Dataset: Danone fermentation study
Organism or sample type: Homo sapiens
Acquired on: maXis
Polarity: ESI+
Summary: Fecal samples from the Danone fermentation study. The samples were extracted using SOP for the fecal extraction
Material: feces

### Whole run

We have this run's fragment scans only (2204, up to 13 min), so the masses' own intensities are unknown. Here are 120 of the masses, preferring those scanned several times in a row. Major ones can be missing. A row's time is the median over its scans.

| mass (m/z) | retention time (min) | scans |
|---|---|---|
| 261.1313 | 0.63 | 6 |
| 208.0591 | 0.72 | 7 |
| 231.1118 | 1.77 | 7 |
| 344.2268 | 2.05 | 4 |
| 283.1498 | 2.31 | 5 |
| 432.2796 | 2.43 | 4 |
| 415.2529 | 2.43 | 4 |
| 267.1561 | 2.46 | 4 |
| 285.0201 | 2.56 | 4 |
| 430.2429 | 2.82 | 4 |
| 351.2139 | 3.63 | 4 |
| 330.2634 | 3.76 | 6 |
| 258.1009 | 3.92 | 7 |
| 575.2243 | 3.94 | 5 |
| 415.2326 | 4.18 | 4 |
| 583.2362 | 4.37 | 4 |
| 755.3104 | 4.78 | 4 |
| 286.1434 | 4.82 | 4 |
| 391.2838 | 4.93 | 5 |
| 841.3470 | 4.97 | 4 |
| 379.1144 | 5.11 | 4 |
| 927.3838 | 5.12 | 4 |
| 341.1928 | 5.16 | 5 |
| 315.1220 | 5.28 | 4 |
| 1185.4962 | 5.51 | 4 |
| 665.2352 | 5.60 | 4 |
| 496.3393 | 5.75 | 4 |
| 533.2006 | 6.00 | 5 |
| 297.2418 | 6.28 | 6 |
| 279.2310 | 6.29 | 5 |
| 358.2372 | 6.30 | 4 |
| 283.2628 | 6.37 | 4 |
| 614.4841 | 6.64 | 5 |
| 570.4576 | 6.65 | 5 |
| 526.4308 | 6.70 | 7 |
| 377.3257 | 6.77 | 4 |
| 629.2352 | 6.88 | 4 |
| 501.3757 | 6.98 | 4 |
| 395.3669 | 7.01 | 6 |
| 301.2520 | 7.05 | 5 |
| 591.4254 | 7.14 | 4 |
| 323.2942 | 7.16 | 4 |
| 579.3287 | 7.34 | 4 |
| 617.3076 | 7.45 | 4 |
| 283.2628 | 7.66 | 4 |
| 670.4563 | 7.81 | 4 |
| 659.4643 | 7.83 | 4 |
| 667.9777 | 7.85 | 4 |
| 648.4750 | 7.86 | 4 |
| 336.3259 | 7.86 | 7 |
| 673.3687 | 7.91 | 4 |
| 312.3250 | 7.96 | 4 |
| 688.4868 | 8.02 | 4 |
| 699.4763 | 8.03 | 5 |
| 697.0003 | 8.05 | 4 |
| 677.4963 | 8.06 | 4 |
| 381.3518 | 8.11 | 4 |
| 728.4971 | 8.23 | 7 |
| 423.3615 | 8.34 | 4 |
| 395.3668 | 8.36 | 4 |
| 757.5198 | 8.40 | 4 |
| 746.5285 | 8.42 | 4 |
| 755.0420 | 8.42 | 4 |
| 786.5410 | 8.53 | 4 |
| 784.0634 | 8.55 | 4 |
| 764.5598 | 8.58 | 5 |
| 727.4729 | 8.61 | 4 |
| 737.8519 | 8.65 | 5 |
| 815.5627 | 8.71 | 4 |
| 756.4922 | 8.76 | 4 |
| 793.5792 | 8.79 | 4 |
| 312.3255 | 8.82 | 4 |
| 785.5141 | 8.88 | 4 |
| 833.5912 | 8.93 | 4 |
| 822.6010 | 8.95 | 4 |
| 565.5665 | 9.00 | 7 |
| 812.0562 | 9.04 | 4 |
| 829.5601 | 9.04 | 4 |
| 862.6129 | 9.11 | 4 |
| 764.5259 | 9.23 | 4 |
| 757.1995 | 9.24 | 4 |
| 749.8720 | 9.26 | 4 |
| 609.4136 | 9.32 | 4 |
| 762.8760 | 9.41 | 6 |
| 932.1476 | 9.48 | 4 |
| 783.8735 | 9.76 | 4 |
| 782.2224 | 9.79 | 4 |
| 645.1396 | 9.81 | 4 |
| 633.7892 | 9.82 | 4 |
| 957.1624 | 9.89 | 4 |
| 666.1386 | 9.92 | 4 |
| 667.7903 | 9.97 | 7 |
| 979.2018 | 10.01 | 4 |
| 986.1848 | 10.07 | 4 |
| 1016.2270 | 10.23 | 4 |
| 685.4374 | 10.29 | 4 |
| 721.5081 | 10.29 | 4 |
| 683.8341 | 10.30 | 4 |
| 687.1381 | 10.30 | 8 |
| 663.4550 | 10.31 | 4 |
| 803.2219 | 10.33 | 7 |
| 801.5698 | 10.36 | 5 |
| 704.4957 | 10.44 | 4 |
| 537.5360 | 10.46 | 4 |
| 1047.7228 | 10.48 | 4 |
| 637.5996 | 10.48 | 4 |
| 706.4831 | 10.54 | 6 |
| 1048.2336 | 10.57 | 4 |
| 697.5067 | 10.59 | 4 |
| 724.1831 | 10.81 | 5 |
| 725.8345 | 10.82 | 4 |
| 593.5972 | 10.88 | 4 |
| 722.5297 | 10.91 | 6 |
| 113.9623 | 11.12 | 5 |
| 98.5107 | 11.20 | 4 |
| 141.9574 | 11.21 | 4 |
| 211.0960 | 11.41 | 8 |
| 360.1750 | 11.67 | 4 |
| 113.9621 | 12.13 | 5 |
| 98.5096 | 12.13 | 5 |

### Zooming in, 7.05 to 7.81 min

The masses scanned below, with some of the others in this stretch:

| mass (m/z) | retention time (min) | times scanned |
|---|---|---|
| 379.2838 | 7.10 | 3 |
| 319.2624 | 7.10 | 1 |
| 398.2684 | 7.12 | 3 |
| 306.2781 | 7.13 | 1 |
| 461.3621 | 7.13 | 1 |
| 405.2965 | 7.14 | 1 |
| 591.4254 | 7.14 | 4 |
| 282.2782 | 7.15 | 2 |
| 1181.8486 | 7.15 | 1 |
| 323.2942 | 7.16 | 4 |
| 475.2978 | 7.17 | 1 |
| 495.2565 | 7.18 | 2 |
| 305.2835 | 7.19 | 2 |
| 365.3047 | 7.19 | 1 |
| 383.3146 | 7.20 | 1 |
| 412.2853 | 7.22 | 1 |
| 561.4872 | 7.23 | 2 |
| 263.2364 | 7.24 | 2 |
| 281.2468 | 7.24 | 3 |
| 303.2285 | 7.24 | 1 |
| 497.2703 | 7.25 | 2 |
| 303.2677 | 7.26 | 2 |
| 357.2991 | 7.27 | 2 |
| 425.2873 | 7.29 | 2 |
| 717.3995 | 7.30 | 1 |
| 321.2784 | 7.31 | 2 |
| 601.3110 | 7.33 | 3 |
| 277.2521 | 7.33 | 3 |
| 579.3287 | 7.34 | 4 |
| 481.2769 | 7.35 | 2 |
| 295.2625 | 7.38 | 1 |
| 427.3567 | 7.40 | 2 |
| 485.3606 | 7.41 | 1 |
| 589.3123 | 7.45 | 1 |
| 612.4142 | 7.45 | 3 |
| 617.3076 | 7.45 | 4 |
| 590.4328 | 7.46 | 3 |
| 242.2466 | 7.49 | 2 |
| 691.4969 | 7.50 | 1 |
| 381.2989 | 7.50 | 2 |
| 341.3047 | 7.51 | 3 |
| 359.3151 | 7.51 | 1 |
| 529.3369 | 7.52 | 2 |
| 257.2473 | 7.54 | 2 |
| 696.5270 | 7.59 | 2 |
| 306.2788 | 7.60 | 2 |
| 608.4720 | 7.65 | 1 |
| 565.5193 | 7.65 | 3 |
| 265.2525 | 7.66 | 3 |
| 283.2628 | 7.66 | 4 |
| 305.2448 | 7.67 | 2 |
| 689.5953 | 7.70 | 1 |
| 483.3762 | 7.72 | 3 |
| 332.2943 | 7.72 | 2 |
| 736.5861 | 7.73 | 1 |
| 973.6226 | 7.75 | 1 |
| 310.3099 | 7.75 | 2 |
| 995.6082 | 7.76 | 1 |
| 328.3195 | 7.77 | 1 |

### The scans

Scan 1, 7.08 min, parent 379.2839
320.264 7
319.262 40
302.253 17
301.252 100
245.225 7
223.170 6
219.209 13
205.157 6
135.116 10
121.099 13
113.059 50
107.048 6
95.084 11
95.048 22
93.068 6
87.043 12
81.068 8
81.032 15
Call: The ion is C23H39O4+.
Annotated peaks: 87.043 C4H7O2+ | 95.048 C6H7O+ | 95.084 C7H11+ | 107.048 C7H7O+ | 113.059 C6H9O2+ | 121.099 C9H13+ | 135.116 C10H15+ | 205.157 C14H21O+ loss of C9H18O3 | 219.209 C16H27+ loss of C7H12O4 | 245.225 C18H29+ loss of C5H10O4 | 301.252 C21H33O+ loss of C2H6O3 | 319.262 C21H35O2+ loss of C2H4O2

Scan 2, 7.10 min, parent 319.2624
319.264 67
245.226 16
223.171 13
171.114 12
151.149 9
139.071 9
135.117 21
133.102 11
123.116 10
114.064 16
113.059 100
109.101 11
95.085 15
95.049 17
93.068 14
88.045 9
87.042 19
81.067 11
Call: Small ions: 123.116 C9H15+, 113.059 C6H9O2+, 109.101 C8H13+, 95.085 C7H11+, 95.049 C6H7O+. Tentative formulas, best first: C21H35O2+ 0.47.

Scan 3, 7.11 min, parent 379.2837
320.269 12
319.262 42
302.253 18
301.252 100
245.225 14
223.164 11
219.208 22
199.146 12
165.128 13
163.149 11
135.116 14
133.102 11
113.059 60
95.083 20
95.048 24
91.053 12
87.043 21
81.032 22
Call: [M+H]+ of C23H38O4; a weak lead is Persenone A, CCCCCC=CCC=CCCCCCC=CC(=O)CC(O)COC(C)=O or something close to it.
Annotated peaks: 87.043 C4H7O2+ | 91.053 C7H7+ | 95.048 C6H7O+ | 113.059 C6H9O2+ | 135.116 C10H15+ | 245.225 C18H29+ loss of C5H10O4 | 301.252 C21H33O+ loss of C2H6O3 | 319.262 C21H35O2+ loss of C2H4O2 | 320.269 C21H36O2+•

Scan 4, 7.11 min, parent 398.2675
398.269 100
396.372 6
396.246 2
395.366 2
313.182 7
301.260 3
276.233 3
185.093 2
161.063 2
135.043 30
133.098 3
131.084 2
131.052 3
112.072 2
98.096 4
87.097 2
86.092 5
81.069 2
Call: Small ions: 98.096 C6H12N+, 81.069 C6H9+.

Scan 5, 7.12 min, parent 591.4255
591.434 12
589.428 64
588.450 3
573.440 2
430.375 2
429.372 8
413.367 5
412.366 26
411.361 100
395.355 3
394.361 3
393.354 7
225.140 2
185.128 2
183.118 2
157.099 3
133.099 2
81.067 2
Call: C35H59O7+; most likely C35H58O7 as [M+H]+. No structure assigned.
Annotated peaks: 411.361 C29H47O+ loss of C6H12O6
Ranked candidates for C35H58O7 [M+H]+: CCC(CCC(C)C1CCC2C3C(=O)C=C4CC(OC5OC(CO)C(O)C(O)C5O)CCC4(C)C3CCC12C)C(C)C: 0.47 | none of these: 0.53

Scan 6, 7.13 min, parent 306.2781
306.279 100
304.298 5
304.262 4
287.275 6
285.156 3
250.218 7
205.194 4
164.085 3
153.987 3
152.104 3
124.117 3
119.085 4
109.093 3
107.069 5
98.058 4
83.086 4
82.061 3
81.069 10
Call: The ion is C20H36NO+.

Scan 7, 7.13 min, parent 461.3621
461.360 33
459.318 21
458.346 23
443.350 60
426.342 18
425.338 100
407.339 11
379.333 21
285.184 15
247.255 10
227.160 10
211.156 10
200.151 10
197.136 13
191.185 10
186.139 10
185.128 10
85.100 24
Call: The ion is C29H49O4+.
Annotated peaks: 85.100 C6H13+ | 379.333 C28H43+ | 425.338 C29H45O2+ loss of 2 H2O | 443.350 C29H47O3+ loss of H2O | 461.360 C29H49O4+ (precursor)

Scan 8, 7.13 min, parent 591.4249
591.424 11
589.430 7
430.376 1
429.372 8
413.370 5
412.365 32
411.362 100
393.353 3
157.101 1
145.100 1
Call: C35H59O7+; most likely C35H58O7 as [M+H]+. No structure assigned.

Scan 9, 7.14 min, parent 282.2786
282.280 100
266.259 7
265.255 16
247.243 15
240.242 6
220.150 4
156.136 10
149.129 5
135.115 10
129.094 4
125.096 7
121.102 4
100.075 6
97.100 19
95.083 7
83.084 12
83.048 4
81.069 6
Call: Small ions: 125.096 C8H13O+, 97.100 C7H13+, 83.084 C6H11+, 81.069 C6H9+.

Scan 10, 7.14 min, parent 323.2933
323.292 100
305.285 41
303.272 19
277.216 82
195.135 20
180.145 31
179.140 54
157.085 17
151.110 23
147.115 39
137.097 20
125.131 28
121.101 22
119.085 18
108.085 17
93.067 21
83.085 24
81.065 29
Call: Tentative composition C21H39O2+. Some main peaks are unassigned, so the spectrum may be mixed.

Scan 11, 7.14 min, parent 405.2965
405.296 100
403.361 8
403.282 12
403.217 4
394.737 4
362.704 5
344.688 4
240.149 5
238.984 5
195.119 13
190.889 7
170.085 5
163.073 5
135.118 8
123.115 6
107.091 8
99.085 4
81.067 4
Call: The ion is C23H42NaO4+. This ion alone may not settle the call.

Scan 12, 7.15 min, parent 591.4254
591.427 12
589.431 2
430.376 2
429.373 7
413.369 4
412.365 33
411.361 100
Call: C35H59O7+; most likely C35H58O7 as [M+H]+. No structure assigned.
Annotated peaks: 411.361 C29H47O+ loss of C6H12O6 | 591.427 C35H59O7+ (precursor)
Ranked candidates for C35H58O7 [M+H]+: CCC(CCC(C)C1CCC2C3C(=O)C=C4CC(OC5OC(CO)C(O)C(O)C5O)CCC4(C)C3CCC12C)C(C)C: 0.47 | none of these: 0.53

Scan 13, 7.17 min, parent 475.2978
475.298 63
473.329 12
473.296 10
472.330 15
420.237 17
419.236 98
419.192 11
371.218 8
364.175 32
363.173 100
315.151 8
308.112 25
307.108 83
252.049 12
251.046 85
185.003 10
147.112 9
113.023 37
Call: Small ions: 113.023 C5H5O3+.

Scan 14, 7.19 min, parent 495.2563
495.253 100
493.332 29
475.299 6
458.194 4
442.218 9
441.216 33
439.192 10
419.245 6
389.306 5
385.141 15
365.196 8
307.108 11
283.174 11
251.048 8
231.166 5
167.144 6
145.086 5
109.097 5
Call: Losses from the precursor: C4H8 to 439.192. Small ions: 145.086 C7H13O3+.

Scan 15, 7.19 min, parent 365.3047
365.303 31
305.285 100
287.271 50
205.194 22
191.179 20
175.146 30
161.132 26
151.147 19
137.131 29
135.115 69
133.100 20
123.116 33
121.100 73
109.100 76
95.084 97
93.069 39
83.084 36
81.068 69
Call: The ion is C23H41O3+.
Annotated peaks: 81.068 C6H9+ | 83.084 C6H11+ | 93.069 C7H9+ | 95.084 C7H11+ | 109.100 C8H13+ | 121.100 C9H13+ | 123.116 C9H15+ | 133.100 C10H13+ | 135.115 C10H15+ | 137.131 C10H17+ | 151.147 C11H19+ | 161.132 C12H17+ | 175.146 C13H19+ loss of C10H22O3 | 191.179 C14H23+ loss of C9H18O3 | 205.194 C15H25+ loss of C8H16O3 | 287.271 C21H35+ loss of C2H6O3 | 365.303 C23H41O3+ (precursor)

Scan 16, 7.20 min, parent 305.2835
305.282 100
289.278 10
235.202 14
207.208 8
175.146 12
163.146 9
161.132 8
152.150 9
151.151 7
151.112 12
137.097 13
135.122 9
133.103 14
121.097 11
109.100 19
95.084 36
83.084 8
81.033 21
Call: The ion is C21H37O+.

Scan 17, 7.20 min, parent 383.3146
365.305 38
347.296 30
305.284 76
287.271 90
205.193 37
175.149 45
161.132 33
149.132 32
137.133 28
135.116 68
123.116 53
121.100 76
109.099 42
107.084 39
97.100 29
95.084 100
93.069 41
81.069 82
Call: C23H43O4+; most likely C23H42O4 as [M+H]+. No structure assigned. Likely class: Fatty Acyls.
Annotated peaks: 81.069 C6H9+ | 93.069 C7H9+ | 95.084 C7H11+ | 97.100 C7H13+ | 107.084 C8H11+ | 121.100 C9H13+ | 123.116 C9H15+ | 135.116 C10H15+ | 149.132 C11H17+ | 161.132 C12H17+ | 205.193 C15H25+ loss of C8H18O4 | 287.271 C21H35+
Ranked candidates for C23H42O4 [M+H]+: 2,4-dihydroxyhenicosa-12,15-dienyl acetate, CCCCCC=CCC=CCCCCCCCC(O)CC(O)COC(C)=O: 0.37 | none of these: 0.63

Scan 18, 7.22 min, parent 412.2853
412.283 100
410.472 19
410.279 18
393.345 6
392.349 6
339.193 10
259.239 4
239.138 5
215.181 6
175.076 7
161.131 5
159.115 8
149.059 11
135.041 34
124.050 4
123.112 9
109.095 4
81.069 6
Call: Tentative composition C26H38NO3+. This scan alone may not settle the call.

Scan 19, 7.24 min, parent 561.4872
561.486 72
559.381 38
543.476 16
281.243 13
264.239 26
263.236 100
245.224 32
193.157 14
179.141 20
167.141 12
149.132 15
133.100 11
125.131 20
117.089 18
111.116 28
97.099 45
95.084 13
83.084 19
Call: The ion is C36H65O4+.
Annotated peaks: 83.084 C6H11+ | 95.084 C7H11+ | 111.116 C8H15+ | 125.131 C9H17+ | 133.100 C10H13+ | 149.132 C11H17+ | 167.141 C11H19O+ | 179.141 C12H19O+ | 193.157 C13H21O+ | 245.224 C18H29+ | 263.236 C18H31O+ | 543.476 C36H63O3+ loss of H2O | 561.486 C36H65O4+ (precursor)

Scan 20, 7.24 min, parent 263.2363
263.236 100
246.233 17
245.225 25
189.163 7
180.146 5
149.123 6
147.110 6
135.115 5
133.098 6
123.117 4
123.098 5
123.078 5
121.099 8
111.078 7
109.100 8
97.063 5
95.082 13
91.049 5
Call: The ion is C18H31O+. May be an in-source fragment.

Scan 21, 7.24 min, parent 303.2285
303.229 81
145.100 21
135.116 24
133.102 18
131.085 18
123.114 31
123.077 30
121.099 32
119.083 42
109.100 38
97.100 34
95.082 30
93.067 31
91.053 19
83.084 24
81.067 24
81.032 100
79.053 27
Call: The ion is C18H32NaO2+. This ion alone may not settle the call.
Annotated peaks: 81.032 C5H5O+ | 83.084 C6H11+ | 91.053 C7H7+ | 97.100 C7H13+ | 109.100 C8H13+ loss of C10H19NaO2 | 121.099 C9H13+ loss of C9H19NaO2 | 123.077 C6H12NaO+ loss of C12H20O | 131.085 C10H11+ | 135.116 C10H15+ loss of C8H17NaO2 | 145.100 C11H13+ | 303.229 C18H32NaO2+ (precursor)

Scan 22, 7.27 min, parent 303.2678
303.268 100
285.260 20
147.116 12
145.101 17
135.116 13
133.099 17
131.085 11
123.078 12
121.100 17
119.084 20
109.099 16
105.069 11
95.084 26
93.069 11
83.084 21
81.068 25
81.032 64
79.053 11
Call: The ion is C21H35O+.
Annotated peaks: 81.032 C5H5O+ | 83.084 C6H11+ | 93.069 C7H9+ | 95.084 C7H11+ | 105.069 C8H9+ loss of C13H26O | 109.099 C8H13+ loss of C13H22O | 121.100 C9H13+ loss of C12H22O | 131.085 C10H11+ loss of C11H24O | 133.099 C10H13+ loss of C11H22O | 135.116 C10H15+ loss of C11H20O | 145.101 C11H13+ loss of C10H22O | 147.116 C11H15+ loss of C10H20O | 303.268 C21H35O+ (precursor)
Ranked candidates for C21H34O [M+H]+: 2-[(8Z,11Z)-heptadeca-8,11-dienyl]furan, CCCCCC=CCC=CCCCCCCCc1ccco1: 0.11 | none of these: 0.89

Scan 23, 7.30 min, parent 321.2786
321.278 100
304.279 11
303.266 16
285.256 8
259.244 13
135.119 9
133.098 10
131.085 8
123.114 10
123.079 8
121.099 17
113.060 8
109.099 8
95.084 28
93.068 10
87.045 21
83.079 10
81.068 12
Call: Tentatively pregnanediol, CC(O)C1CCC2C3CCC4CC(O)CCC4(C)C3CCC12C (C21H36O2, [M+H]+).

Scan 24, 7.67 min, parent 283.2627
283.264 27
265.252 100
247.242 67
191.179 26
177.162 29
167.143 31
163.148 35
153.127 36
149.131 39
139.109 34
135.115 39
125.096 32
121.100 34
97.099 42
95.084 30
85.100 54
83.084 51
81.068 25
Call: The ion is C18H35O2+. This scan alone may not settle the call.

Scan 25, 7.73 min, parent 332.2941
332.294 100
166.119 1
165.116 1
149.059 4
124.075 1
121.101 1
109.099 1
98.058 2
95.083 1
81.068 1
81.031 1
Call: Small ions: 124.075 C7H10NO+, 121.101 C9H13+.

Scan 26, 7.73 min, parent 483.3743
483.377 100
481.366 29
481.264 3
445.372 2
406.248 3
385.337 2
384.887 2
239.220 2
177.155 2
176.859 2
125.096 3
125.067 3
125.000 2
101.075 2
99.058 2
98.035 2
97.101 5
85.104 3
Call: Small ions: 97.101 C7H13+.

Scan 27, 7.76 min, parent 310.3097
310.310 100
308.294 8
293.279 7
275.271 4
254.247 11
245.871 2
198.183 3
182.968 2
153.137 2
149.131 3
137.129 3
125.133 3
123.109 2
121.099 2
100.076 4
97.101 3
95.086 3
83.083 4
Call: A weak lead: FA 20:1 amide, C20H39NO, [M+H]+.

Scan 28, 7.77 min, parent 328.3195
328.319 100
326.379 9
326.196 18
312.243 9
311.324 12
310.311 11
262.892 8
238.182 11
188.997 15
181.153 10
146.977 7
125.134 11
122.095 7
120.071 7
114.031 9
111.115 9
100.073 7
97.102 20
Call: Tentative composition C20H42NO2+.

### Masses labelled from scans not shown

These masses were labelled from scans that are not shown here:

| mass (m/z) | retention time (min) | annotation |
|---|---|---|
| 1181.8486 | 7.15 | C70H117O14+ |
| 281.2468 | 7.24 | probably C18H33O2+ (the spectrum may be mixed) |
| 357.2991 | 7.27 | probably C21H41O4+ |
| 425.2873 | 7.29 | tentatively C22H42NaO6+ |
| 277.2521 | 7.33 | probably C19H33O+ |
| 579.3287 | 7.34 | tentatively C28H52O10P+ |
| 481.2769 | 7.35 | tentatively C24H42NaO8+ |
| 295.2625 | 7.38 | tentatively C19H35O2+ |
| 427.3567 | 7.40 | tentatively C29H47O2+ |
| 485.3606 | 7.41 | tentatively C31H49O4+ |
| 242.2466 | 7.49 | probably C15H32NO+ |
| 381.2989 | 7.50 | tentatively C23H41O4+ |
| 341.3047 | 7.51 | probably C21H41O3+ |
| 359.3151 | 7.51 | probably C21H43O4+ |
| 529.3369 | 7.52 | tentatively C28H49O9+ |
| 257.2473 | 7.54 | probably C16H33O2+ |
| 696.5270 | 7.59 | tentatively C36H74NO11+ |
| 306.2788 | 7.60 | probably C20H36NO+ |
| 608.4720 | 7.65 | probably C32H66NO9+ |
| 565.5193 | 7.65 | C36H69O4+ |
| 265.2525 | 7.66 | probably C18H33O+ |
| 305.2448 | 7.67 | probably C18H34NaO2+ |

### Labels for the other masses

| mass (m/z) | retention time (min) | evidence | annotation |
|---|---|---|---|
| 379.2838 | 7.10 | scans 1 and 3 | tentatively Persenone A or an isomer, C23H38O4 [M+H]+ |
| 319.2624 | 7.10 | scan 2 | unassigned |
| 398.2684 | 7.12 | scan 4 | unassigned |
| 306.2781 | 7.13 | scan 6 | probably C20H36NO+ |
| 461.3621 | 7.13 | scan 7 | C29H49O4+ |
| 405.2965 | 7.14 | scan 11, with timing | probably [M+Na]+ of the molecule that gives 383.3146 (C23H42O4) |
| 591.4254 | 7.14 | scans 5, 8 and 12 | probably C35H58O7 [M+H]+ |
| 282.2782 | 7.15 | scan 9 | unassigned |
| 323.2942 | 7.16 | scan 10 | tentatively C21H39O2+ (the spectrum may be mixed) |
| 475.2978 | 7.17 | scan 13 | unassigned |
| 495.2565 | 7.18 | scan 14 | unassigned |
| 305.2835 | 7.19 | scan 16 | probably C21H37O+ |
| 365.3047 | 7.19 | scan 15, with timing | probably [M+H-H2O]+ of the molecule that gives 383.3146 (C23H42O4) |
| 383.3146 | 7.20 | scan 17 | probably C23H42O4 [M+H]+ |
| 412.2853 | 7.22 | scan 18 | tentatively C26H38NO3+ |
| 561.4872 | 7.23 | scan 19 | C36H65O4+ |
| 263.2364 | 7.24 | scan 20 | probably C18H31O+ |
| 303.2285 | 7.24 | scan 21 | probably C18H32NaO2+ |
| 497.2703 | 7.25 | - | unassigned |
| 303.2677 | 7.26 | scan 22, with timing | probably [M+H-H2O]+ of the molecule that gives 321.2784 (tentatively pregnanediol) |
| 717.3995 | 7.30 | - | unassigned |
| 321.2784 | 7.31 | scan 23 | tentatively pregnanediol, C21H36O2 [M+H]+ |
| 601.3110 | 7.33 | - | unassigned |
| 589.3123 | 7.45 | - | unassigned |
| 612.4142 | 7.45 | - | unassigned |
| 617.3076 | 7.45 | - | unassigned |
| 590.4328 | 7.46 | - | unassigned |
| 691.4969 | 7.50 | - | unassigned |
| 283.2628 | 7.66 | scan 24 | probably C18H35O2+ |
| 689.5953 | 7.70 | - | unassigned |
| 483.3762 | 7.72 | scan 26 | unassigned |
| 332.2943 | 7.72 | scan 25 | unassigned |
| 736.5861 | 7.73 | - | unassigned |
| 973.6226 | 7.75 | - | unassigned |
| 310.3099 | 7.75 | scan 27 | tentatively FA 20:1 amide, C20H39NO [M+H]+ |
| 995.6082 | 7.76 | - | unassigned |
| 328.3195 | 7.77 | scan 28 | tentatively C20H42NO2+ |

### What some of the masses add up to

- At 7.20 min, 3 masses probably come from one molecule, C23H42O4: 383.3146 [M+H]+, 405.2965 [M+Na]+ and 365.3047 [M+H-H2O]+.
- At 7.31 min, 2 masses probably come from one molecule, tentatively pregnanediol (C21H36O2): 321.2784 [M+H]+ and 303.2677 [M+H-H2O]+.